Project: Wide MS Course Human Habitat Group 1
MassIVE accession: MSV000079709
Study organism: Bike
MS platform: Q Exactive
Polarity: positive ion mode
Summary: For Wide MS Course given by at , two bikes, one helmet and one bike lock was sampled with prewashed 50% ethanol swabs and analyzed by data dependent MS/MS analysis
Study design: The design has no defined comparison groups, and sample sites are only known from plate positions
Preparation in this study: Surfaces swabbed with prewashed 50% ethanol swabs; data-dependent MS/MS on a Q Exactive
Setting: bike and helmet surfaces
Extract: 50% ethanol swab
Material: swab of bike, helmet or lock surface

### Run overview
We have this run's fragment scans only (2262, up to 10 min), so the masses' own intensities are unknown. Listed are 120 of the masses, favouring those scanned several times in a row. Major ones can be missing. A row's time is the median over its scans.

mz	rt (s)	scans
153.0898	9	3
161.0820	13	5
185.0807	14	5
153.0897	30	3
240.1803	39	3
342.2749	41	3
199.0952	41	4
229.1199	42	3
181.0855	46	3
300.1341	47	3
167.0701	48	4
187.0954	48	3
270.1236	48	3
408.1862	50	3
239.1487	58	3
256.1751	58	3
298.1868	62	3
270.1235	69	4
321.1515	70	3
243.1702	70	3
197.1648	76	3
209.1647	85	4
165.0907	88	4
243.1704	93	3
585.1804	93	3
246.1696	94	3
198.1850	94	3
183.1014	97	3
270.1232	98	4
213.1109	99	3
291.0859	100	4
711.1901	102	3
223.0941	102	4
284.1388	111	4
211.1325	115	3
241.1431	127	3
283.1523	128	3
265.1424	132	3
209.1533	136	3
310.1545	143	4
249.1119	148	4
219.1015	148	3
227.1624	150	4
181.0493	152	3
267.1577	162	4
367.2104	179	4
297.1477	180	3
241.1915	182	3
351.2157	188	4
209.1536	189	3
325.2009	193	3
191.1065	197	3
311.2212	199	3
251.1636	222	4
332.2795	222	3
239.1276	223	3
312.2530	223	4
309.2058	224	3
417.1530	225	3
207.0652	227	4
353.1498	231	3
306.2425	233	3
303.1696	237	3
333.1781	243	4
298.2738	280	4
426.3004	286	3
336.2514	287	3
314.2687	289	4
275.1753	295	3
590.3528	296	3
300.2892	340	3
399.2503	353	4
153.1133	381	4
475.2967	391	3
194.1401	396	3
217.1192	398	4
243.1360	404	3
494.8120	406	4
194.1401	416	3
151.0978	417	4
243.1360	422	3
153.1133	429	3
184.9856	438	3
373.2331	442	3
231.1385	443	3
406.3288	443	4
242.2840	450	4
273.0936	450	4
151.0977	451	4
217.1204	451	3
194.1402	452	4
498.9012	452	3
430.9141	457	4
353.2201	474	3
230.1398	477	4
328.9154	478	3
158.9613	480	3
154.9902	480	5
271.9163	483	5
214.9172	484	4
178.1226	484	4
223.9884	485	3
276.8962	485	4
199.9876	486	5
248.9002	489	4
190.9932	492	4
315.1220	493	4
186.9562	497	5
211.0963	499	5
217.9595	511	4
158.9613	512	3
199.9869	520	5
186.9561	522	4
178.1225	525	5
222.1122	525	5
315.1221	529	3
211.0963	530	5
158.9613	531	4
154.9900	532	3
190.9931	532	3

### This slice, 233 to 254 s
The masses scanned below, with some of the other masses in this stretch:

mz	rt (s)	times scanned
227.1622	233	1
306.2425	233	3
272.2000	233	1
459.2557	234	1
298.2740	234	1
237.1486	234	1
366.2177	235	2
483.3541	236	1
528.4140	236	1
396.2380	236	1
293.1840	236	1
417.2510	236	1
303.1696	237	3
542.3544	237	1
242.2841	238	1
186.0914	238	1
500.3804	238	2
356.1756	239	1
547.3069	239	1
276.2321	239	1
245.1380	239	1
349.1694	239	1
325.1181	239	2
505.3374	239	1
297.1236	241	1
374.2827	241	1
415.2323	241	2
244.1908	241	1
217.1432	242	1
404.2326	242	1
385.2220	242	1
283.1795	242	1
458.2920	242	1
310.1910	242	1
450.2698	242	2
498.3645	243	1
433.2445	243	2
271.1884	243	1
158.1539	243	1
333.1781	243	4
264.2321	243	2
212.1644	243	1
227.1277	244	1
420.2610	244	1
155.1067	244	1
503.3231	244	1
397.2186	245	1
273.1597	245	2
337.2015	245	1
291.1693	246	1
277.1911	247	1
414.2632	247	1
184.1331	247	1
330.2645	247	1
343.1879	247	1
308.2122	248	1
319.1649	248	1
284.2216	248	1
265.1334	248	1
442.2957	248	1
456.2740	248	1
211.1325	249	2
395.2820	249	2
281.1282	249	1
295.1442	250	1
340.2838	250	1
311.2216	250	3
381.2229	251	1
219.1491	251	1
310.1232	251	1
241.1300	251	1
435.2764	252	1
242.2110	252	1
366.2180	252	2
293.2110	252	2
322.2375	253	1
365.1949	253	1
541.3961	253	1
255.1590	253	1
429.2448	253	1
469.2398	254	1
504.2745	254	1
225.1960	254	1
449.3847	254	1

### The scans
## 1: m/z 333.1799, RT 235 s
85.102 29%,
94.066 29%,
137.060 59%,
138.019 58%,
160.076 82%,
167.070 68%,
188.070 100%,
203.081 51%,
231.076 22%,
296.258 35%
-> Tentative composition C18H25N2O4+.
Annotated peaks:
- m/z 85.102 C6H13+
- m/z 94.066 C6H8N+
- m/z 137.060 C8H9O2+ (C10H16N2O2 lost)
- m/z 138.019 C6H4NO3+ (C12H21NO lost)
- m/z 160.076 C10H10NO+ (C8H15NO3 lost)
- m/z 167.070 C9H11O3+ (C9H14N2O lost)
- m/z 188.070 C11H10NO2+ (C7H15NO2 lost)
- m/z 203.081 C11H11N2O2+ (C7H14O2 lost)
- m/z 231.076 C12H11N2O3+ (C6H14O lost)

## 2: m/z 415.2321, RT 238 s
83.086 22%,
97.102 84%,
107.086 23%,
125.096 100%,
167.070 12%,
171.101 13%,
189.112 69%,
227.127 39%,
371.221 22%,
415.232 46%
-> Composition C21H35O8+; not identified further.
Annotated peaks:
- m/z 83.086 C6H11+
- m/z 97.102 C7H13+
- m/z 107.086 C8H11+
- m/z 125.096 C8H13O+
- m/z 167.070 C9H11O3+
- m/z 171.101 C9H15O3+
- m/z 189.112 C9H17O4+
- m/z 227.127 C12H19O4+ (C9H16O4 lost)
- m/z 415.232 C21H35O8+ precursor

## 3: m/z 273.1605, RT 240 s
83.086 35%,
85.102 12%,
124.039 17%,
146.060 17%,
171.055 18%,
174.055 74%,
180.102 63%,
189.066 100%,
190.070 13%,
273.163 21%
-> Tentative composition C16H21N2O2+.
Annotated peaks:
- m/z 83.086 C6H11+ (C10H10N2O2 lost)
- m/z 85.102 C6H13+ (C10H8N2O2 lost)
- m/z 124.039 C6H6NO2+ (C10H15N lost)
- m/z 146.060 C9H8NO+ (C7H13NO lost)
- m/z 171.055 C10H7N2O+ (C6H14O lost)
- m/z 174.055 C10H8NO2+ (C6H13N lost)
- m/z 180.102 C10H14NO2+ (C6H7N lost)
- m/z 189.066 C10H9N2O2+ (C6H12 lost)

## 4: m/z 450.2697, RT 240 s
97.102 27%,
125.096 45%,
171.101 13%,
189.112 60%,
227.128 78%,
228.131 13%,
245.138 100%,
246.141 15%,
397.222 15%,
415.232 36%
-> Tentative composition C21H40NO9+.
Annotated peaks:
- m/z 97.102 C7H13+
- m/z 125.096 C8H13O+
- m/z 171.101 C9H15O3+
- m/z 189.112 C9H17O4+
- m/z 227.128 C12H19O4+
- m/z 245.138 C12H21O5+
- m/z 397.222 C21H33O7+ (2 H2O + NH3 lost)
- m/z 415.232 C21H35O8+ (H2O + NH3 lost)

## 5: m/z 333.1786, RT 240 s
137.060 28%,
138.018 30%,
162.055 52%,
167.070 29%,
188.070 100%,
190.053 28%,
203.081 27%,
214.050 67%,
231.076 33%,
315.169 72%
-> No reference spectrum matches. Formula: undetermined. Mass differences fit H2O to 315.169.

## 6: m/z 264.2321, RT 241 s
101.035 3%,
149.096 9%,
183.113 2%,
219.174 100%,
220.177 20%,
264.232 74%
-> Composition C17H30NO+; not identified further. Class: Benzene and substituted derivatives.
Annotated peaks:
- m/z 149.096 C10H13O+ (C7H17N lost)
- m/z 219.174 C15H23O+ (C2H7N lost)
- m/z 264.232 C17H30NO+ precursor

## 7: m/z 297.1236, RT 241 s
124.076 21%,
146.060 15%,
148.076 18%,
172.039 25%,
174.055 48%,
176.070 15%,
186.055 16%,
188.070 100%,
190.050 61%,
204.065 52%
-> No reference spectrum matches. Tentative formulas, best first: C17H17N2O3+ 0.52. If right, neutral C17H16N2O3, [M+H]+. Under C17H17N2O3+: assigned product ions: 204.065 C11H10NO3+, 190.050 C10H8NO3+, 188.070 C11H10NO2+, 186.055 C11H8NO2+, 176.070 C10H10NO2+, 174.055 C10H8NO2+, 172.039 C10H6NO2+, 148.076 C9H10NO+, 146.060 C9H8NO+, 124.076 C7H10NO+.

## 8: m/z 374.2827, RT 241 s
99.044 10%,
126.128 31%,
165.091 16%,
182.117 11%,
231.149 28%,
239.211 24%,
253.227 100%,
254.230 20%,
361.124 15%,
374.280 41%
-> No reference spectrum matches. Formula: undetermined. Small ions: 126.128 C8H16N+, 99.044 C5H7O2+.

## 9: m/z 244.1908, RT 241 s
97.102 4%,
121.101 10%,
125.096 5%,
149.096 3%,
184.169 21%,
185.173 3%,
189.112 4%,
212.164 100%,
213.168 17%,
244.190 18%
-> Likely formula C13H25NO3 ([M+H]+, ion C13H26NO3+). Class: Fatty Acyls.
Annotated peaks:
- m/z 97.102 C7H13+ (C6H13NO3 lost)
- m/z 121.101 C9H13+
- m/z 125.096 C8H13O+ (C5H13NO2 lost)
- m/z 184.169 C11H22NO+ (C2H4O2 lost)
- m/z 212.164 C12H22NO2+ (CH4O lost)
- m/z 244.190 C13H26NO3+ precursor
Structure candidates for C13H25NO3 [M+H]+, most likely first:
- methyl 10-(dimethylamino)-10-oxodecanoate, COC(=O)CCCCCCCCC(=O)N(C)C, p=0.24
- CN(C)C(=O)CCCCCCCCCC(=O)O (in silico), p=0.03
- not listed, p=0.73

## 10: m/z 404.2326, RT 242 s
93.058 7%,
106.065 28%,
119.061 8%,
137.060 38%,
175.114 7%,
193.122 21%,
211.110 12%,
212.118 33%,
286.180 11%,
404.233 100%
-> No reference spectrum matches. Tentative formulas, best first: C25H30N3O2+ 0.83; C22H31FN3O3+ 0.14. If right, neutral C25H29N3O2, [M+H]+. Under C25H30N3O2+: fragment formulas: 286.180 C18H24NO2+, 212.118 C13H14N3+, 193.122 C12H17O2+, 137.060 C8H9O2+, 119.061 C7H7N2+, 106.065 C7H8N+.

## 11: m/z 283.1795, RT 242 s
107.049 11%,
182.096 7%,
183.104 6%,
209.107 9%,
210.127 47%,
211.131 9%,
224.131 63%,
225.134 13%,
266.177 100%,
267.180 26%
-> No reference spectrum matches. Tentative formulas, best first: C18H23N2O+ 0.90. If right, neutral C18H22N2O, [M+H]+. Under C18H23N2O+: assigned ions: 210.127 C15H16N+, 209.107 C14H13N2+, 182.096 C13H12N+, 107.049 C7H7O+.

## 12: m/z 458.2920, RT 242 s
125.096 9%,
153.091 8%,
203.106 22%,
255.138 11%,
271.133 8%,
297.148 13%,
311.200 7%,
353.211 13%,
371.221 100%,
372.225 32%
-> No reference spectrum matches. Formula: undetermined. Small ions: 125.096 C8H13O+.

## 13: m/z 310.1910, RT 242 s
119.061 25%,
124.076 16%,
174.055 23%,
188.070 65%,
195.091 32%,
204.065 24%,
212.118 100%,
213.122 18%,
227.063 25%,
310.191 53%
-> Likely formula C19H23N3O ([M+H]+, ion C19H24N3O+). Class: Benzene and substituted derivatives.
Annotated peaks:
- m/z 119.061 C7H7N2+ (C12H17NO lost)
- m/z 124.076 C7H10NO+ (C12H14N2 lost)
- m/z 195.091 C13H11N2+ (C6H13NO lost)
- m/z 212.118 C13H14N3+ (C6H10O lost)
- m/z 310.191 C19H24N3O+ precursor
Structure candidates for C19H23N3O [M+H]+, most likely first:
- N-(N,N'-diphenylcarbamimidoyl)hexanamide, CCCCCC(=O)NC(=Nc1ccccc1)Nc1ccccc1, p=0.10
- not listed, p=0.90

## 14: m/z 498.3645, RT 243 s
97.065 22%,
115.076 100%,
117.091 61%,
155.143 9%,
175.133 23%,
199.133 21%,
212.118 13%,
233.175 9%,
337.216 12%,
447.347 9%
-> Likely formula C24H48O9 ([M+NH4]+, ion C24H52NO9+).
Annotated peaks:
- m/z 97.065 C6H9O+
- m/z 115.076 C6H11O2+
- m/z 117.091 C6H13O2+
- m/z 155.143 C10H19O+
- m/z 175.133 C9H19O3+
- m/z 199.133 C11H19O3+
- m/z 233.175 C12H25O4+

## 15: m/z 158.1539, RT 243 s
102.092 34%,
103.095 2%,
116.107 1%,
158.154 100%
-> Likely formula C9H19NO ([M+H]+, ion C9H20NO+).
Annotated peaks:
- m/z 102.092 C5H12NO+ (C4H8 lost)
- m/z 158.154 C9H20NO+ precursor
Structure candidates for C9H19NO [M+H]+, most likely first:
- N-(2-methylpropyl)pentanamide, CCCCC(=O)NCC(C)C, p=0.06
- N,N-dibutylformamide, CCCCN(C=O)CCCC, p=0.03
- 3-methyl-N-(2-methylpropyl)butanamide, CC(C)CNC(=O)CC(C)C, p=0.03
- not listed, p=0.88

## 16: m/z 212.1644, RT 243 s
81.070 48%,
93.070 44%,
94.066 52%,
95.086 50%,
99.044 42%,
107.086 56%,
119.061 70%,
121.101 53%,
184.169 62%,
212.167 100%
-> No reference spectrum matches. Formula: undetermined. Mass differences fit CO to 184.169, C3H9NO2 to 121.101. Small ions: 121.101 C9H13+, 107.086 C8H11+, 99.044 C5H7O2+, 95.086 C7H11+, 94.066 C6H8N+, 93.070 C7H9+, 81.070 C6H9+.

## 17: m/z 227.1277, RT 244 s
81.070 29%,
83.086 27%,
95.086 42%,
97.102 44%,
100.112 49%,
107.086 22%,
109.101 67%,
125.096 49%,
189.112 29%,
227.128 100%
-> Composition C12H19O4+; not identified further. Possibly formed in the source.
Annotated peaks:
- m/z 81.070 C6H9+ (C6H10O4 lost)
- m/z 83.086 C6H11+ (C6H8O4 lost)
- m/z 95.086 C7H11+ (C5H8O4 lost)
- m/z 97.102 C7H13+ (C5H6O4 lost)
- m/z 107.086 C8H11+ (C4H8O4 lost)
- m/z 109.101 C8H13+ (C4H6O4 lost)
- m/z 125.096 C8H13O+ (C4H6O3 lost)
- m/z 189.112 C9H17O4+ (C3H2 lost)
- m/z 227.128 C12H19O4+ precursor

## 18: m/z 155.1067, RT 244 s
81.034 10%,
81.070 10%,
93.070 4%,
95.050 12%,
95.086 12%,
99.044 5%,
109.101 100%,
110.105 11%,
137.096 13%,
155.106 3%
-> Composition C9H15O2+; not identified further. Possibly formed in the source.
Annotated peaks:
- m/z 81.034 C5H5O+ (C4H10O lost)
- m/z 81.070 C6H9+ (C3H6O2 lost)
- m/z 95.050 C6H7O+ (C3H8O lost)
- m/z 95.086 C7H11+ (C2H4O2 lost)
- m/z 99.044 C5H7O2+ (C4H8 lost)
- m/z 109.101 C8H13+ (CH2O2 lost)
- m/z 137.096 C9H13O+ (H2O lost)
- m/z 155.106 C9H15O2+ precursor

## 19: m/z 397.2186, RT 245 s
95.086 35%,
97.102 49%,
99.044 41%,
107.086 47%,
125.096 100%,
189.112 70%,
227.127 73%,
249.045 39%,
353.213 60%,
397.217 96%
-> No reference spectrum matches. Tentative formulas, best first: C19H34NaO7+ 0.17. Small ions: 125.096 C8H13O+, 107.086 C8H11+, 99.044 C5H7O2+, 97.102 C7H13+, 95.086 C7H11+.

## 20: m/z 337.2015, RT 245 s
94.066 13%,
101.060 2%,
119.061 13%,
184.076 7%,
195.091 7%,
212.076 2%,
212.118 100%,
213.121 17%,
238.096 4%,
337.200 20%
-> Likely formula C20H24N4O ([M+H]+, ion C20H25N4O+).
Annotated peaks:
- m/z 94.066 C6H8N+
- m/z 119.061 C7H7N2+
- m/z 184.076 C12H10NO+ (C8H15N3 lost)
- m/z 195.091 C13H11N2+ (C7H14N2O lost)
- m/z 212.118 C13H14N3+ (C7H11NO lost)
- m/z 337.200 C20H25N4O+ precursor
Structure candidates for C20H24N4O [M+H]+, most likely first:
- O=C(NC(=Nc1ccccc1)Nc1ccccc1)NC1CCCCC1 (in silico), p=0.19
- not listed, p=0.81

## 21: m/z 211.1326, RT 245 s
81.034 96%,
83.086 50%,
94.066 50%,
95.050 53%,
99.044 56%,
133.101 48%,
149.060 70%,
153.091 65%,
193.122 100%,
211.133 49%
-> Composition C12H19O3+; not identified further.
Annotated peaks:
- m/z 81.034 C5H5O+ (C7H14O2 lost)
- m/z 83.086 C6H11+ (C6H8O3 lost)
- m/z 95.050 C6H7O+ (C6H12O2 lost)
- m/z 99.044 C5H7O2+ (C7H12O lost)
- m/z 133.101 C10H13+ (C2H6O3 lost)
- m/z 149.060 C9H9O2+
- m/z 153.091 C9H13O2+ (C3H6O lost)
- m/z 193.122 C12H17O2+ (H2O lost)
- m/z 211.133 C12H19O3+ precursor

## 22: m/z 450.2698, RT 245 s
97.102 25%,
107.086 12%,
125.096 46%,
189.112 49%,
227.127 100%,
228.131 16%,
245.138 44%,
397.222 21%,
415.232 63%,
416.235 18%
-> Tentative composition C21H40NO9+.
Annotated peaks:
- m/z 97.102 C7H13+
- m/z 107.086 C8H11+
- m/z 125.096 C8H13O+
- m/z 189.112 C9H17O4+
- m/z 227.127 C12H19O4+
- m/z 245.138 C12H21O5+
- m/z 397.222 C21H33O7+ (2 H2O + NH3 lost)
- m/z 415.232 C21H35O8+ (H2O + NH3 lost)

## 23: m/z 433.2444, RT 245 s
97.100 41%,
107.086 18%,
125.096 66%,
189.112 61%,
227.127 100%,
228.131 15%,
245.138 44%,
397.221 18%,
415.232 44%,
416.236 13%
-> Reads as magnesium adduct ion (MgC18H39N3O5S+).

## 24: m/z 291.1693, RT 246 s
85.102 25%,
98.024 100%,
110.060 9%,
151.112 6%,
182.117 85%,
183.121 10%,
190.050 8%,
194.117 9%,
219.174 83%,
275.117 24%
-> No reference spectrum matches. Tentative formulas, best first: C16H23N2O3+ 0.24. Small ions: 151.112 C10H15O+, 110.060 C6H8NO+, 98.024 C4H4NO2+, 85.102 C6H13+.

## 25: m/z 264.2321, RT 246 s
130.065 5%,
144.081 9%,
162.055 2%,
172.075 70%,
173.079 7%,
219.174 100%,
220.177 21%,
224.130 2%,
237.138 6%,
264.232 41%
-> Tentative composition C17H30NO+. Class: Benzene and substituted derivatives.
Annotated peaks:
- m/z 219.174 C15H23O+ (C2H7N lost)
- m/z 264.232 C17H30NO+ precursor

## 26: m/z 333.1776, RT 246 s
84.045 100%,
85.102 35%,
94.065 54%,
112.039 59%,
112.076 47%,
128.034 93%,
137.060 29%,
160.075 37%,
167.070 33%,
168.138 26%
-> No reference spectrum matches. Formula: undetermined. Small ions: 128.034 C5H6NO3+, 112.076 C6H10NO+, 112.039 C5H6NO2+, 94.065 C6H8N+, 85.102 C6H13+, 84.045 C4H6NO+.

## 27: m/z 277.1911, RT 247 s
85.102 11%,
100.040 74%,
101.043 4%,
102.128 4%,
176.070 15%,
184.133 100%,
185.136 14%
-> Likely formula C16H24N2O2 ([M+H]+, ion C16H25N2O2+). Class: Benzene and substituted derivatives.
Annotated peaks:
- m/z 85.102 C6H13+ (C10H12N2O2 lost)
- m/z 100.040 C4H6NO2+ (C12H19N lost)
- m/z 176.070 C10H10NO2+ (C6H15N lost)
- m/z 184.133 C10H18NO2+ (C6H7N lost)
Structure candidates for C16H24N2O2 [M+H]+, most likely first:
- N-hexyl-N'-phenylbutanediamide, CCCCCCNC(=O)CCC(=O)Nc1ccccc1, p=0.33
- not listed, p=0.67

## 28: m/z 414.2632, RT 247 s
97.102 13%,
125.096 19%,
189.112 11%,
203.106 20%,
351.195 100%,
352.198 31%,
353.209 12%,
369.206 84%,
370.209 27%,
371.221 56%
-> Tentative composition C25H36NO4+.
Annotated peaks:
- m/z 97.102 C7H13+
- m/z 125.096 C8H13O+
- m/z 189.112 C9H17O4+
- m/z 203.106 C13H15O2+
- m/z 351.195 C23H27O3+
- m/z 369.206 C23H29O4+ (C2H7N lost)
- m/z 371.221 C23H31O4+ (C2H5N lost)

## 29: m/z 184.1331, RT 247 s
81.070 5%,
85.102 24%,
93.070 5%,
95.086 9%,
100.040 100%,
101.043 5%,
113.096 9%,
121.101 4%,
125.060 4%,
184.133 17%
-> Likely formula C10H17NO2 ([M+H]+, ion C10H18NO2+).
Annotated peaks:
- m/z 81.070 C6H9+ (C4H9NO2 lost)
- m/z 85.102 C6H13+ (C4H5NO2 lost)
- m/z 93.070 C7H9+ (C3H9NO2 lost)
- m/z 95.086 C7H11+ (C3H7NO2 lost)
- m/z 100.040 C4H6NO2+ (C6H12 lost)
- m/z 113.096 C7H13O+ (C3H5NO lost)
- m/z 184.133 C10H18NO2+ precursor

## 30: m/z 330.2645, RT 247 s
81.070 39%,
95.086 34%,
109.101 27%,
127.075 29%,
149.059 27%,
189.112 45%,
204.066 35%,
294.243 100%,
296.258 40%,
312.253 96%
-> Composition C18H36NO4+; not identified further.
Annotated peaks:
- m/z 81.070 C6H9+
- m/z 95.086 C7H11+
- m/z 109.101 C8H13+
- m/z 127.075 C7H11O2+
- m/z 149.059 C9H9O2+
- m/z 189.112 C9H17O4+ (C9H19N lost)
- m/z 294.243 C18H32NO2+ (2 H2O lost)
- m/z 312.253 C18H34NO3+ (H2O lost)

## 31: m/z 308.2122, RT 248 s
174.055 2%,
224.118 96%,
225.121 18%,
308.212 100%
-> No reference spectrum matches. Tentative formulas, best first: C20H26N3+ 0.62.

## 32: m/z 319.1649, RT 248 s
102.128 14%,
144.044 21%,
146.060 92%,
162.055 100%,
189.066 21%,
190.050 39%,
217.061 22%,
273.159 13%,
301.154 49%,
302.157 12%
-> Likely formula C17H22N2O4 ([M+H]+, ion C17H23N2O4+).
Annotated peaks:
- m/z 102.128 C6H16N+
- m/z 144.044 C9H6NO+ (C8H17NO3 lost)
- m/z 146.060 C9H8NO+ (C8H15NO3 lost)
- m/z 162.055 C9H8NO2+ (C8H15NO2 lost)
- m/z 189.066 C10H9N2O2+ (C7H14O2 lost)
- m/z 190.050 C10H8NO3+ (C7H15NO lost)
- m/z 217.061 C11H9N2O3+ (C6H14O lost)
- m/z 273.159 C16H21N2O2+ (CH2O2 lost)
- m/z 301.154 C17H21N2O3+ (H2O lost)

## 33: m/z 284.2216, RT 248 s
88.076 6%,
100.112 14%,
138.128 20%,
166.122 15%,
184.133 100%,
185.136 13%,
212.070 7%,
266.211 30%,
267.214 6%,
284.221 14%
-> Likely formula C16H29NO3 ([M+H]+, ion C16H30NO3+). Class: Fatty Acyls.
Annotated peaks:
- m/z 88.076 C4H10NO+ (C12H20O2 lost)
- m/z 100.112 C6H14N+ (C10H16O3 lost)
- m/z 138.128 C9H16N+ (C7H14O3 lost)
- m/z 166.122 C10H16NO+ (C6H14O2 lost)
- m/z 184.133 C10H18NO2+ (C6H12O lost)
- m/z 266.211 C16H28NO2+ (H2O lost)
- m/z 284.221 C16H30NO3+ precursor
Structure candidates for C16H29NO3 [M+H]+, most likely first:
- O=C(O)CCCCCCCCC(=O)NC1CCCCC1 (in silico), p=0.19
- not listed, p=0.81

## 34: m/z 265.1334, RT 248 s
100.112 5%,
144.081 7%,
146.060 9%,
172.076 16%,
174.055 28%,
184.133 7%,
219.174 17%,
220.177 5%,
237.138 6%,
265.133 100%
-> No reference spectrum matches. Formula: undetermined. Mass differences fit CO to 237.138. Small ions: 144.081 C10H10N+, 100.112 C6H14N+.

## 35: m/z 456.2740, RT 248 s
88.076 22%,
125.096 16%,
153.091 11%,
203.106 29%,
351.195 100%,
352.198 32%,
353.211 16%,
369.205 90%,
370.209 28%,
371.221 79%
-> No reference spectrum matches. Tentative formulas, best first: C27H38NO5+ 0.80. Under C27H38NO5+: fragment formulas: 371.221 C23H31O4+, 369.205 C23H29O4+, 353.211 C23H29O3+, 351.195 C23H27O3+, 203.106 C13H15O2+, 153.091 C9H13O2+, 125.096 C8H13O+, 88.076 C4H10NO+.

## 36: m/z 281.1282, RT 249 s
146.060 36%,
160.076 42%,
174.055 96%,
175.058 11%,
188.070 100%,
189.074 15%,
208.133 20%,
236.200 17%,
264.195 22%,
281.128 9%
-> Likely formula C17H16N2O2 ([M+H]+, ion C17H17N2O2+). Class: Benzene and substituted derivatives.
Annotated peaks:
- m/z 146.060 C9H8NO+ (C8H9NO lost)
- m/z 160.076 C10H10NO+ (C7H7NO lost)
- m/z 174.055 C10H8NO2+ (C7H9N lost)
- m/z 188.070 C11H10NO2+ (C6H7N lost)
- m/z 281.128 C17H17N2O2+ precursor

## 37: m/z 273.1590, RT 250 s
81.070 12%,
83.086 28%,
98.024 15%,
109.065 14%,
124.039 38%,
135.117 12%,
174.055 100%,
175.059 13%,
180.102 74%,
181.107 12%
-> Tentative composition C16H21N2O2+.
Annotated peaks:
- m/z 81.070 C6H9+ (C10H12N2O2 lost)
- m/z 83.086 C6H11+ (C10H10N2O2 lost)
- m/z 98.024 C4H4NO2+ (C12H17N lost)
- m/z 109.065 C7H9O+ (C9H12N2O lost)
- m/z 124.039 C6H6NO2+ (C10H15N lost)
- m/z 135.117 C10H15+ (C6H6N2O2 lost)
- m/z 174.055 C10H8NO2+ (C6H13N lost)
- m/z 180.102 C10H14NO2+ (C6H7N lost)

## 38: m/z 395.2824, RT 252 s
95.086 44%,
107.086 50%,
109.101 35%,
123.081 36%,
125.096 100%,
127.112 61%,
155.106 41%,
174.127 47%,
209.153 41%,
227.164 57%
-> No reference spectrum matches. Tentative formulas, best first: C20H43O5S+ 0.18. Small ions: 174.127 C12H16N+, 127.112 C8H15O+, 125.096 C8H13O+, 123.081 C8H11O+, 109.101 C8H13+, 107.086 C8H11+, 95.086 C7H11+.

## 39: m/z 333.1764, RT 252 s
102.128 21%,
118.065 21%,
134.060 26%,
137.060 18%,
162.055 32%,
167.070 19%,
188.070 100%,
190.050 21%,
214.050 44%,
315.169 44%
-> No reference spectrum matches. Formula: undetermined. Small ions: 118.065 C8H8N+, 102.128 C6H16N+.

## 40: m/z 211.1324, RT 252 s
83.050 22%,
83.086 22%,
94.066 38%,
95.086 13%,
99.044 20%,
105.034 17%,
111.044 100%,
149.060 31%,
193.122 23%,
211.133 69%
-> Likely formula C12H18O3 ([M+H]+, ion C12H19O3+).
Annotated peaks:
- m/z 83.050 C5H7O+ (C7H12O2 lost)
- m/z 83.086 C6H11+ (C6H8O3 lost)
- m/z 95.086 C7H11+ (C5H8O3 lost)
- m/z 99.044 C5H7O2+ (C7H12O lost)
- m/z 105.034 C7H5O+
- m/z 111.044 C6H7O2+ (C6H12O lost)
- m/z 149.060 C9H9O2+
- m/z 193.122 C12H17O2+ (H2O lost)
- m/z 211.133 C12H19O3+ precursor

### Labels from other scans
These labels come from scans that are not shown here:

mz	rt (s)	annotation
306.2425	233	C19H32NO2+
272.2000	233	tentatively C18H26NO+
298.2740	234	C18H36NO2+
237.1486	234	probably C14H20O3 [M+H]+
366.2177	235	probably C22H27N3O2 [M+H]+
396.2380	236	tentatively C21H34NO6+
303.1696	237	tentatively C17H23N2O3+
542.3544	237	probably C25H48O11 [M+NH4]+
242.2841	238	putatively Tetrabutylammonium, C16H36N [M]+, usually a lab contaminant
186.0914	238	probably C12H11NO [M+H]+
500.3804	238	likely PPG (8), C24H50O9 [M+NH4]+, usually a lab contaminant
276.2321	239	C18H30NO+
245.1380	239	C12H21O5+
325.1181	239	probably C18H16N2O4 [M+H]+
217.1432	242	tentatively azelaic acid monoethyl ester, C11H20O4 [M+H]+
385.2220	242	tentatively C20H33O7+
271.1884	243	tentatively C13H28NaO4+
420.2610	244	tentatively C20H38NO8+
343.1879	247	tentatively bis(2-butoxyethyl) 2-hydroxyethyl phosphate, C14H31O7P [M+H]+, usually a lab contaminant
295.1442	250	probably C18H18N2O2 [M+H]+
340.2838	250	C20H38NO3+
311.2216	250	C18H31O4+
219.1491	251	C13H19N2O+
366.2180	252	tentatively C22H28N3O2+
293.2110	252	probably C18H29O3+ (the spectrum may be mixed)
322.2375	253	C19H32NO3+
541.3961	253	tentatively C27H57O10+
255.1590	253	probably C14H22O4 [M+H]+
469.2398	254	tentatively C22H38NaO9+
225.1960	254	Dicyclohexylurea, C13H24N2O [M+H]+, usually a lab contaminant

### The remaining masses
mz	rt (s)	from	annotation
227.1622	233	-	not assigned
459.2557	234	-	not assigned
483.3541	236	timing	probably [M+H]+ of the molecule that gives 500.3804 (likely PPG (8)), usually a lab contaminant
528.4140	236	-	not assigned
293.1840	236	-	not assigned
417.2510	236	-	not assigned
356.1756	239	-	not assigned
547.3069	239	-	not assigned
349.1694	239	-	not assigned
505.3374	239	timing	probably [M+Na]+ of the molecule that gives 500.3804 (likely PPG (8)), usually a lab contaminant
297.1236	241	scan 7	not assigned
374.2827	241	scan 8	not assigned
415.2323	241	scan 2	C21H35O8+
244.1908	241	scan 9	probably C13H25NO3 [M+H]+
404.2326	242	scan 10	not assigned
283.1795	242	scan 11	not assigned
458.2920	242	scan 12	not assigned
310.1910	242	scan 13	probably C19H23N3O [M+H]+
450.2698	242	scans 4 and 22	tentatively C21H40NO9+
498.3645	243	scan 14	probably C24H48O9 [M+NH4]+
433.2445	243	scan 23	probably a magnesium adduct ion
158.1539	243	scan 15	probably C9H19NO [M+H]+
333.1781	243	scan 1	tentatively C18H25N2O4+
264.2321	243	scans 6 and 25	C17H30NO+
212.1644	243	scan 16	not assigned
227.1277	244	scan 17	C12H19O4+
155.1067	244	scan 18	C9H15O2+
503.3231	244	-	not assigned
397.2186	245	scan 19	not assigned
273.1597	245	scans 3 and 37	tentatively C16H21N2O2+
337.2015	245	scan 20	probably C20H24N4O [M+H]+
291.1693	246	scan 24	not assigned
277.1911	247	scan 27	probably C16H24N2O2 [M+H]+
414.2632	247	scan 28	tentatively C25H36NO4+
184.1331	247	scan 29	probably C10H17NO2 [M+H]+
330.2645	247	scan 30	C18H36NO4+
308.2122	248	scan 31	not assigned
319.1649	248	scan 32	probably C17H22N2O4 [M+H]+
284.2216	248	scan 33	probably C16H29NO3 [M+H]+
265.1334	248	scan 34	not assigned
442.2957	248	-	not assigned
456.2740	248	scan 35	not assigned
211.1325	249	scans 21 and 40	probably C12H18O3 [M+H]+
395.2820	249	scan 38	not assigned
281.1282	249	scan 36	probably C17H16N2O2 [M+H]+
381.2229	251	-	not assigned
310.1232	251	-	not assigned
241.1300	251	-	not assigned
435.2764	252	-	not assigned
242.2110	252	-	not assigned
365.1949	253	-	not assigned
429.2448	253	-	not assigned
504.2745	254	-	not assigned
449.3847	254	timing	probably [2M+H]+ of the molecule that gives 225.1960 (Dicyclohexylurea), usually a lab contaminant

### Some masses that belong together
- At 238 s, 3 masses probably come from one molecule, likely PPG (8) (C24H50O9), usually a lab contaminant: 500.3804 [M+NH4]+, 483.3541 [M+H]+ and 505.3374 [M+Na]+.
- At 254 s, 2 masses probably come from one molecule, Dicyclohexylurea (C13H24N2O), usually a lab contaminant: 225.1960 [M+H]+ and 449.3847 [2M+H]+.